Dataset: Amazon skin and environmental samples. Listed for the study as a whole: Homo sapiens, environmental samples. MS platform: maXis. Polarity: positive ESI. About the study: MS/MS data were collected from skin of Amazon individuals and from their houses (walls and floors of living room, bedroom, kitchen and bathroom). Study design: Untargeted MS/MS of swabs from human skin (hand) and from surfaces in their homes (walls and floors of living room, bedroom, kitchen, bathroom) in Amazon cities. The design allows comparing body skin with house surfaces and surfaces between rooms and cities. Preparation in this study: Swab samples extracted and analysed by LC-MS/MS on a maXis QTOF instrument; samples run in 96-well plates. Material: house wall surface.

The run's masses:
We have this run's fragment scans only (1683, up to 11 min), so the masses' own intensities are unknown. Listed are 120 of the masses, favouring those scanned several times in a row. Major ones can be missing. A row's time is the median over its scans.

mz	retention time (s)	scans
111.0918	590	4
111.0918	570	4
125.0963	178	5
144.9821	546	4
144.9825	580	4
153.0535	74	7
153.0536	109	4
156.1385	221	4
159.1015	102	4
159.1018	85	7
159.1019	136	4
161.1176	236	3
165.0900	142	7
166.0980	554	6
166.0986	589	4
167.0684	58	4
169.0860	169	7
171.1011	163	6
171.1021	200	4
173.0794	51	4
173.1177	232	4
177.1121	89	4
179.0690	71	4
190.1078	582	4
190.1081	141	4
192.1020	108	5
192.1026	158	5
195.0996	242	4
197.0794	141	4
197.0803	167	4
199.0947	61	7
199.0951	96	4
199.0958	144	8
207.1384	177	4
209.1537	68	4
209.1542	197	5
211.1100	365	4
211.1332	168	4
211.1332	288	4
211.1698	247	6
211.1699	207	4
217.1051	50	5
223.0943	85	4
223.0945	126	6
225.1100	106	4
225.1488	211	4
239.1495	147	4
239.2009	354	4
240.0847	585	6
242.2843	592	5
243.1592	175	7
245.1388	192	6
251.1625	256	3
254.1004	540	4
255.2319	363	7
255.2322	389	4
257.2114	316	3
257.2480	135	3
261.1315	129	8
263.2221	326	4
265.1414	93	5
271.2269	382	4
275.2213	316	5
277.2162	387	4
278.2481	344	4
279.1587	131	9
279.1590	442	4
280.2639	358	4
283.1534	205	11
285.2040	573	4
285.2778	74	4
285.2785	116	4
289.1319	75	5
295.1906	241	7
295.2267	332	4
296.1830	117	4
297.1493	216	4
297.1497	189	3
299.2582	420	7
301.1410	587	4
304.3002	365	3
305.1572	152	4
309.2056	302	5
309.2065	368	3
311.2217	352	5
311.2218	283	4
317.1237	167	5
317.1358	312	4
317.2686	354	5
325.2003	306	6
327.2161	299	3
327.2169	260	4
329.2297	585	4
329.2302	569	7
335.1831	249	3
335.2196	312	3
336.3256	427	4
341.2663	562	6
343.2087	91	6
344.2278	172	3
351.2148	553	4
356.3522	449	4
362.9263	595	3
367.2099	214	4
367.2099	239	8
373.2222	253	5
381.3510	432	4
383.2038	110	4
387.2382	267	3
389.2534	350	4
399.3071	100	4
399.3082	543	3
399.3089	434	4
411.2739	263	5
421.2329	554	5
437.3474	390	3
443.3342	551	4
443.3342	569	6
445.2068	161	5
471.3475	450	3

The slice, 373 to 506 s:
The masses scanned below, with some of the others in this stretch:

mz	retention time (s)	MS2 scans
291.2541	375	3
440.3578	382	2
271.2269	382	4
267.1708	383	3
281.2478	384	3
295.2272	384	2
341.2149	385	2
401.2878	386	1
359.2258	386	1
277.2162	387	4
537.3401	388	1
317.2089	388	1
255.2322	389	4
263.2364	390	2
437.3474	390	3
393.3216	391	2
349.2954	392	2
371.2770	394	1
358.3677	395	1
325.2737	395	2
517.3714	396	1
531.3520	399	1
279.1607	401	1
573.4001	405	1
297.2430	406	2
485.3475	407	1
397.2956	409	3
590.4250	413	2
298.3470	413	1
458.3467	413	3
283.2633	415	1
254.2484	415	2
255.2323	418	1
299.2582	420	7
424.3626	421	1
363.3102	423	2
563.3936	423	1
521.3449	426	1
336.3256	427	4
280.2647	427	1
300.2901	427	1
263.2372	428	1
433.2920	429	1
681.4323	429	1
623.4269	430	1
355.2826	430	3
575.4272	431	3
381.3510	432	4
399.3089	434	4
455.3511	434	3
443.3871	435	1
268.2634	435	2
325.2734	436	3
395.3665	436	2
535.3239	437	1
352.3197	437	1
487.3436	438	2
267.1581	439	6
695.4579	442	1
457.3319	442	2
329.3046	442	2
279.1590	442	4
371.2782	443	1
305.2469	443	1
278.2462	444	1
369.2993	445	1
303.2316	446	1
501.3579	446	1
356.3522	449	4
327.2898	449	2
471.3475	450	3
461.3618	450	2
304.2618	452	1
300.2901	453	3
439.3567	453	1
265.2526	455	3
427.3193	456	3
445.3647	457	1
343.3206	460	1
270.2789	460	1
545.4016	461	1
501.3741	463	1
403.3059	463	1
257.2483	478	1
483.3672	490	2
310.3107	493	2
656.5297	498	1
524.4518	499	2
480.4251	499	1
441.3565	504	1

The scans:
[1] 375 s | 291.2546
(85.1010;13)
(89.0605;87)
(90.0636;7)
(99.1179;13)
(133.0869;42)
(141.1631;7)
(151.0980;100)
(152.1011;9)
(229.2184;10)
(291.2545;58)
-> Likely formula C16H34O4 ([M+H]+, ion C16H35O4+). A better scan would help confirm this. Confidence 0.72.
Annotated peaks:
  291.2545 = precursor
  141.1631 = C10H21+ (C6H14O4 lost)
  85.1010 = C6H13+
Candidates for C16H34O4 [M+H]+, with the chance of each:
  2-[2-(2-decoxyethoxy)ethoxy]ethanol, CCCCCCCCCCOCCOCCOCCO 24%
  2-[2-[2-(3-methylnonoxy)ethoxy]ethoxy]ethanol, CCCCCCC(C)CCOCCOCCOCCO 4%
  2-[2-[2-(2-methylnonoxy)ethoxy]ethoxy]ethanol, CCCCCCCC(C)COCCOCCOCCO 3%
  not listed 69%

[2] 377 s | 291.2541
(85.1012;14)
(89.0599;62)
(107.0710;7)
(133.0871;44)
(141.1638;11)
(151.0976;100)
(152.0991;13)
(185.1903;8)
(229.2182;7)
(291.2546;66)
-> Composition C16H35O4+; not identified further. A better scan would help confirm this.

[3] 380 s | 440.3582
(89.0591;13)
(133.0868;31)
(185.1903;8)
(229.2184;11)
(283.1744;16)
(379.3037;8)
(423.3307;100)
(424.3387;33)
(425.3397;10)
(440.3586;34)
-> [M+NH4]+ of C22H46O7; a weak lead is CCCCCCCCCCOCCOCCOCCOCCOCCOCCO or something close to it. Confidence 0.57. Likely class: Organooxygen compounds.
Annotated peaks:
  440.3586 = precursor
  423.3307 = C22H47O7+ (NH3 lost)
  379.3037 = C20H43O6+ (C2H7NO lost)
  283.1744 = C12H27O7+ (C10H23N lost)
  185.1903 = C12H25O+
  133.0868 = C6H13O3+
  89.0591 = C4H9O2+

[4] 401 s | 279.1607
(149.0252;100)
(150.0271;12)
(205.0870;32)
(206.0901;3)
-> Composition C16H23O4+; not identified further. A better scan would help confirm this. Some main peaks are unassigned, so the spectrum may be mixed.

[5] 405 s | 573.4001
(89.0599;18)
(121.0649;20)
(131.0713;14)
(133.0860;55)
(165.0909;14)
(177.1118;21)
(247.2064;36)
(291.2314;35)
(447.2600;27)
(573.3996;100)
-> Likely formula C31H56O9 ([M+H]+, ion C31H57O9+). Confidence 0.80.
Annotated peaks:
  573.3996 = precursor
  447.2600 = C22H39O9+ (C9H18 lost)
  291.2314 = C19H31O2+
  247.2064 = C17H27O+
  165.0909 = C10H13O2+
  131.0713 = C6H11O3+
  121.0649 = C8H9O+
Candidates for C31H56O9 [M+H]+, with the chance of each:
  CCCCCCC(C)(C)c1ccc(OCCOCCOCCOCCOCCOCCOCCOCCO)cc1 18%
  CCCCCCCCCc1ccc(OCCOCCOCCOCCOCCOCCOCCOCCO)cc1 15%
  not listed 67%

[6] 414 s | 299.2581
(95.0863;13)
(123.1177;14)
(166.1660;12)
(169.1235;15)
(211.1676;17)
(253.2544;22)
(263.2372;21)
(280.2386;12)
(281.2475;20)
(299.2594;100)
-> Composition C18H35O3+; not identified further.

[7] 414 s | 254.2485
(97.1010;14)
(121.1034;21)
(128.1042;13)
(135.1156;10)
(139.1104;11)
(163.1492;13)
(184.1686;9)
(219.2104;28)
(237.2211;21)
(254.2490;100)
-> Composition C16H32NO+; not identified further.

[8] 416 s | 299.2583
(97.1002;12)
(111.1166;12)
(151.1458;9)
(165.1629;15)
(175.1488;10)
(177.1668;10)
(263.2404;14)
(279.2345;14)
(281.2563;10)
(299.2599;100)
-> Composition C18H35O3+; not identified further.

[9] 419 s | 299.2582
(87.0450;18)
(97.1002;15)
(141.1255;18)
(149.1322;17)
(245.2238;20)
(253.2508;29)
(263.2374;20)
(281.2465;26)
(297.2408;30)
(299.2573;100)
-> Likely formula C18H34O3 ([M+H]+, ion C18H35O3+).

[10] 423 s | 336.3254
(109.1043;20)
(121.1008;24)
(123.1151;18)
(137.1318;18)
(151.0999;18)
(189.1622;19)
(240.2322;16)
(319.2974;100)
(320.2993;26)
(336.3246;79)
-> Composition C22H42NO+; not identified further. A better scan would help confirm this.

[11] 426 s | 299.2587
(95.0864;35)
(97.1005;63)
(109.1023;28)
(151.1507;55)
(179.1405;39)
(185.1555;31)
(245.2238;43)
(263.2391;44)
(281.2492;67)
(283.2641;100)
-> Composition C18H35O3+; not identified further.

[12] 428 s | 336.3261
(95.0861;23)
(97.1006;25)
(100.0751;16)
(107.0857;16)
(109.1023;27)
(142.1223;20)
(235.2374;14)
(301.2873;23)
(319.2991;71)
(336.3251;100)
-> Tentatively the lipid FA 22:2 amide (C22H41NO, [M+H]+). Confidence 0.75.
Annotated peaks:
  336.3251 = precursor
  319.2991 = C22H39O+ (NH3 lost)
  301.2873 = C22H37+ (H2O + NH3 lost)
  142.1223 = C8H16NO+ (C14H26 lost)
  107.0857 = C8H11+
  100.0751 = C5H10NO+
  97.1006 = C7H13+
  95.0861 = C7H11+

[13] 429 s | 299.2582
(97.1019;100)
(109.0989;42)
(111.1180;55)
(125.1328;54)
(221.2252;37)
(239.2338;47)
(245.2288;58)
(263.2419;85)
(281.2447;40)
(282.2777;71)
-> Composition C18H35O3+; not identified further. Some main peaks are unassigned, so the spectrum may be mixed.

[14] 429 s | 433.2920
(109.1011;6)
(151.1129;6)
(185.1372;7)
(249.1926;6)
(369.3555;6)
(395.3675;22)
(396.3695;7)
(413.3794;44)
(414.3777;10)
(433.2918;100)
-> By mass alone: 109.1011 C8H13+.

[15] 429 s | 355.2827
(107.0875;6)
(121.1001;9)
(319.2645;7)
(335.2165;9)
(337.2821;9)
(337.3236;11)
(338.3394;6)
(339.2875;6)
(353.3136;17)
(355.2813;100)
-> Unassigned.

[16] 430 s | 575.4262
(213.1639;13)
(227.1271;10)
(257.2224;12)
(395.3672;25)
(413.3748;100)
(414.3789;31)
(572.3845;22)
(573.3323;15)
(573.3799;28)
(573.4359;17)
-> Neutral losses: C6H10O5 to 413.3748.

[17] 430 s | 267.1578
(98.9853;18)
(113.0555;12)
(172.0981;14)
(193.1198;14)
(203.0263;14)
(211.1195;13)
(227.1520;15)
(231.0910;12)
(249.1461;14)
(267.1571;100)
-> Tentative composition C15H23O4+. A better scan would help confirm this. Some main peaks are unassigned, so the spectrum may be mixed.

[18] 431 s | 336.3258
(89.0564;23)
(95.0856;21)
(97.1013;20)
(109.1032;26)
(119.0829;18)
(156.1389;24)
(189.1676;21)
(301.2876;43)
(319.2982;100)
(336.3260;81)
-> Tentatively the lipid FA 22:2 amide (C22H41NO, [M+H]+). Confidence 0.73.
Annotated peaks:
  336.3260 = precursor
  319.2982 = C22H39O+ (NH3 lost)
  301.2876 = C22H37+ (H2O + NH3 lost)
  156.1389 = C9H18NO+ (C13H24 lost)
  97.1013 = C7H13+
  95.0856 = C7H11+

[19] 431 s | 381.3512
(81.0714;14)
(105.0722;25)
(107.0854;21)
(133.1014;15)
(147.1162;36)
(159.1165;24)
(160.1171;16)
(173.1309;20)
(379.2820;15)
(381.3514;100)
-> Tentative composition C28H45+.

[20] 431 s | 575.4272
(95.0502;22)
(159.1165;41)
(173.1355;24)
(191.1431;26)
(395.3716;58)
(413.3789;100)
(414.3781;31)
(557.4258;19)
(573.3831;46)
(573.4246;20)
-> By mass alone: 159.1165 C12H15+, 95.0502 C6H7O+.

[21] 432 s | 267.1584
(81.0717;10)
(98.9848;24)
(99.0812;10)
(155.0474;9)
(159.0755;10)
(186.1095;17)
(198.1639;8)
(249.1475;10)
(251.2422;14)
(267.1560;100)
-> Neutral losses: H2O to 249.1475. By mass alone: 99.0812 C6H11O+.

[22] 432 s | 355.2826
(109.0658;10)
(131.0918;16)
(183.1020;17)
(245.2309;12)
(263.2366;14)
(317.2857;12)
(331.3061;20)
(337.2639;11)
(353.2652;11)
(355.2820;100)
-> Tentative composition C21H39O4+. A better scan would help confirm this.

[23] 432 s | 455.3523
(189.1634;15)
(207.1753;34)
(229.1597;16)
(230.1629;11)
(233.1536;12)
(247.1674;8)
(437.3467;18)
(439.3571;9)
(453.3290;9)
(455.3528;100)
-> Composition C30H47O3+; not identified further.

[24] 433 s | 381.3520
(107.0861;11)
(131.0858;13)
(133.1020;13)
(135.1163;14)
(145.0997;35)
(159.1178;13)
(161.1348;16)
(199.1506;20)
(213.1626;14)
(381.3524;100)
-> Tentative composition C28H45+.

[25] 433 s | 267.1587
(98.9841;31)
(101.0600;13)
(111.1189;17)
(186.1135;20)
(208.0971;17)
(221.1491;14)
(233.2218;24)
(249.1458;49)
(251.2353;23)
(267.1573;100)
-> Likely formula C15H22O4 ([M+H]+, ion C15H23O4+). Some main peaks are unassigned, so the spectrum may be mixed.

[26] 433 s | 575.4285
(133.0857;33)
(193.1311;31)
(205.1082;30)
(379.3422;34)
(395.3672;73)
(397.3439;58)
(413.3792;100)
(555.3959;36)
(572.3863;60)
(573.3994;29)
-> No annotation.

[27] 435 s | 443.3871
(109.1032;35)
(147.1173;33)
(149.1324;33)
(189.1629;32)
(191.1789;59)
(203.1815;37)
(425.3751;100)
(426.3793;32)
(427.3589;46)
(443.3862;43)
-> Tentative composition C30H51O2+.

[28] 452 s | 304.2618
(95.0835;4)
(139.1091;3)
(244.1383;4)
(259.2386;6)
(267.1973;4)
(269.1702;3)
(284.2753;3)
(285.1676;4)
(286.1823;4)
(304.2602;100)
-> Composition C18H35NNaO+; not identified further. This ion alone may not settle the call.

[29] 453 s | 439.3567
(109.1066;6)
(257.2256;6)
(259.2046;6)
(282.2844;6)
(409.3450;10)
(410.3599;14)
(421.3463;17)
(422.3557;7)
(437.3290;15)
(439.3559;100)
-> Composition C30H47O2+; not identified further.

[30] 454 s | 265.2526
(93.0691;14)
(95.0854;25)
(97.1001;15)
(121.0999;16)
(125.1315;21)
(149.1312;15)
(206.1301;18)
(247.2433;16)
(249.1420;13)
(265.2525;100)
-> Composition C18H33O+; not identified further. A better scan would help confirm this.

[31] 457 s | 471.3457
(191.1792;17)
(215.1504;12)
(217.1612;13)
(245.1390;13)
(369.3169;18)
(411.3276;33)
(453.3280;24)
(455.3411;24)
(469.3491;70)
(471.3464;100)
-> Tentative composition C30H47O4+. A better scan would help confirm this.

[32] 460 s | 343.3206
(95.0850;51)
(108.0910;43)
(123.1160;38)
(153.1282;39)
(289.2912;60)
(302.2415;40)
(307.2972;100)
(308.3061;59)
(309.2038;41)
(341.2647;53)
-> Composition C21H43O3+; not identified further. Some main peaks are unassigned, so the spectrum may be mixed.

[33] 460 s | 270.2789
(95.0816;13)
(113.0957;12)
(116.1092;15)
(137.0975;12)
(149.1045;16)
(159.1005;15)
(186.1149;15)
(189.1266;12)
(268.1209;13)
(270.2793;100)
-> Tentative composition C17H36NO+.

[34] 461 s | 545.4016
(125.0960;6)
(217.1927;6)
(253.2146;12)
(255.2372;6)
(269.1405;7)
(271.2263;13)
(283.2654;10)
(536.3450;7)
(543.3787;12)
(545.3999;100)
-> No confident match or formula.

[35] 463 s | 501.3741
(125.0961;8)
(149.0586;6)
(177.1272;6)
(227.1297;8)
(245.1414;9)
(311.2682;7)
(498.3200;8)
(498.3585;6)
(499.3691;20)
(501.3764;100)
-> Unassigned.

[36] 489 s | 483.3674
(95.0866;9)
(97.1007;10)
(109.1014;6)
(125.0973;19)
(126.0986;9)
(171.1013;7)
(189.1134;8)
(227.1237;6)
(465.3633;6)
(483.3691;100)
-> By mass alone: 109.1014 C8H13+, 97.1007 C7H13+.

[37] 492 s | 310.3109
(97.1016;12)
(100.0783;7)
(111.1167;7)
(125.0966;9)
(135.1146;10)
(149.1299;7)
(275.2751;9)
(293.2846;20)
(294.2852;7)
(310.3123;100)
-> Probably FA 20:1 amide, C20H39NO, as [M+H]+.

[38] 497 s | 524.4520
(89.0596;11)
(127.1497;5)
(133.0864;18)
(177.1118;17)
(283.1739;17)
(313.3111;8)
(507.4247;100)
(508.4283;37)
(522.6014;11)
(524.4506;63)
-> [M+NH4]+ of C28H58O7; a weak lead is CCCCCCCCCCCCCCCCOCCOCCOCCOCCOCCOCCO or something close to it. Confidence 0.51. Likely class: Organooxygen compounds.
Annotated peaks:
  524.4506 = precursor
  507.4247 = C28H59O7+ (NH3 lost)
  283.1739 = C12H27O7+

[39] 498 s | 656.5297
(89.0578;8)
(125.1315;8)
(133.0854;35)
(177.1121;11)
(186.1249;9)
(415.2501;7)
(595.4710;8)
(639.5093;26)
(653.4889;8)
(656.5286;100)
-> Tentative composition C34H74NO10+.

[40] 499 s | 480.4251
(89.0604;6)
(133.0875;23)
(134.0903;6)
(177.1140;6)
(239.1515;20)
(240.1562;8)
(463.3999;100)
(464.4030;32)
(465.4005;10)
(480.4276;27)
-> Neutral losses: NH3 to 463.3999. By mass alone: 89.0604 C4H9O2+.

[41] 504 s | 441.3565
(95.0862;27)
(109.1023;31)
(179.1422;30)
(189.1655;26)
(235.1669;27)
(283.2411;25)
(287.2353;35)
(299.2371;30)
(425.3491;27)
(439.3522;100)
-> By mass alone: 95.0862 C7H11+.

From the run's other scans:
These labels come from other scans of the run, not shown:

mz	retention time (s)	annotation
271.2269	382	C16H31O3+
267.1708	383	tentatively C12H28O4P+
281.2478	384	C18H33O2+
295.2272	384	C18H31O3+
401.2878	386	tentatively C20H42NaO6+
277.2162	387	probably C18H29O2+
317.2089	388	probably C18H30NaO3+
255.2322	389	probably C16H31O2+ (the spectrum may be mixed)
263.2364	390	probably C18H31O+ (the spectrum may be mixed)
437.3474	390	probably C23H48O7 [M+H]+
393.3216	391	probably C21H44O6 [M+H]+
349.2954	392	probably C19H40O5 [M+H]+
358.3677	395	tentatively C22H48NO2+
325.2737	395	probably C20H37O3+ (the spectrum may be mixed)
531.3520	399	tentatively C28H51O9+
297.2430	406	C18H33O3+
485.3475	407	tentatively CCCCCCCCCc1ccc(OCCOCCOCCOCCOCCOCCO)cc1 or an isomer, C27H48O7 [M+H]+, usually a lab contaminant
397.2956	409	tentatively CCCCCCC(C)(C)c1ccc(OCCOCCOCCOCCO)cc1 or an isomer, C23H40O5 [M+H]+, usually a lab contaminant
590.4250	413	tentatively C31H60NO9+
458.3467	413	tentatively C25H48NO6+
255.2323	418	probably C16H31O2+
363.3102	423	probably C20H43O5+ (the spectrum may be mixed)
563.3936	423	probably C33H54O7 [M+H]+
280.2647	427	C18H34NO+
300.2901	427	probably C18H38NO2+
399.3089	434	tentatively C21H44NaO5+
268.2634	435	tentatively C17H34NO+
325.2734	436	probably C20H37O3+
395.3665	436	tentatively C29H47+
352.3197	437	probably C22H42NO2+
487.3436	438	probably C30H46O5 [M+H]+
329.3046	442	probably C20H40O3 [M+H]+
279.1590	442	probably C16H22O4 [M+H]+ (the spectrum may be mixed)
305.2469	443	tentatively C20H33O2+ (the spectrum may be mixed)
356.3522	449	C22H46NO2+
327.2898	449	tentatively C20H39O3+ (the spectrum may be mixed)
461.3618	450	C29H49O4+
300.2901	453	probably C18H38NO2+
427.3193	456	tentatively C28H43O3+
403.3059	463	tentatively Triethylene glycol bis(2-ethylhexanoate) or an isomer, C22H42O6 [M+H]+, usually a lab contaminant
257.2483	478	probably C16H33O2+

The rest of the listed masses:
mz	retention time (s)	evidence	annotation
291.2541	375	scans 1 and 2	probably C16H34O4 [M+H]+
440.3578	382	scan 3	tentatively CCCCCCCCCCOCCOCCOCCOCCOCCOCCO or an isomer, C22H46O7 [M+NH4]+, usually a lab contaminant
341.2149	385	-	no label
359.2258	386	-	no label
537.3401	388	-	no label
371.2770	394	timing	probably [M+Na]+ of the molecule that gives 349.2954 (C19H40O5)
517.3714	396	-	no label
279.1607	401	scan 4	probably C16H23O4+ (the spectrum may be mixed)
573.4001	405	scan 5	probably C31H56O9 [M+H]+
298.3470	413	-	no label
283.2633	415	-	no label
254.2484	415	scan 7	probably C16H32NO+
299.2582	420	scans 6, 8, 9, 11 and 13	probably C18H34O3 [M+H]+
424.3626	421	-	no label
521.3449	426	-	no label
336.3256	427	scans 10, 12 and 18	tentatively FA 22:2 amide, C22H41NO [M+H]+, usually a lab contaminant
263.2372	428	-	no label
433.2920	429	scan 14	no label
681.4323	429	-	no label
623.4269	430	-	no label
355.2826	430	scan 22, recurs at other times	tentatively C21H39O4+ (perhaps background, or a peak's tail)
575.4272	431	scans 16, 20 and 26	no label
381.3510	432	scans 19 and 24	tentatively C28H45+
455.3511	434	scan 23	probably C30H47O3+
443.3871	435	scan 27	tentatively C30H51O2+
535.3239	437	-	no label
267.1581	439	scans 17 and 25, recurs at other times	probably C15H22O4 [M+H]+ (the spectrum may be mixed) (perhaps background, or a peak's tail)
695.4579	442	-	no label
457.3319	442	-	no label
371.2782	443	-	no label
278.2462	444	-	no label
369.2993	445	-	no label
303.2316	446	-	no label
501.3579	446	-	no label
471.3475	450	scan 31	tentatively C30H47O4+
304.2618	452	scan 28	probably C18H35NNaO+
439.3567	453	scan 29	probably C30H47O2+
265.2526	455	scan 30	probably C18H33O+
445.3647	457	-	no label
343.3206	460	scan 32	probably C21H43O3+ (the spectrum may be mixed)
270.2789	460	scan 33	tentatively C17H36NO+
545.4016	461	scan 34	no label
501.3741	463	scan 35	no label
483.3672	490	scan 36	no label
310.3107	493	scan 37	likely FA 20:1 amide, C20H39NO [M+H]+
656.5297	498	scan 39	tentatively C34H74NO10+
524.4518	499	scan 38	tentatively CCCCCCCCCCCCCCCCOCCOCCOCCOCCOCCOCCO or an isomer, C28H58O7 [M+NH4]+, usually a lab contaminant
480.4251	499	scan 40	no label
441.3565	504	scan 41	no label

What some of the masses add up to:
- At 392 s, 2 masses probably come from one molecule, C19H40O5: 349.2954 [M+H]+ and 371.2770 [M+Na]+.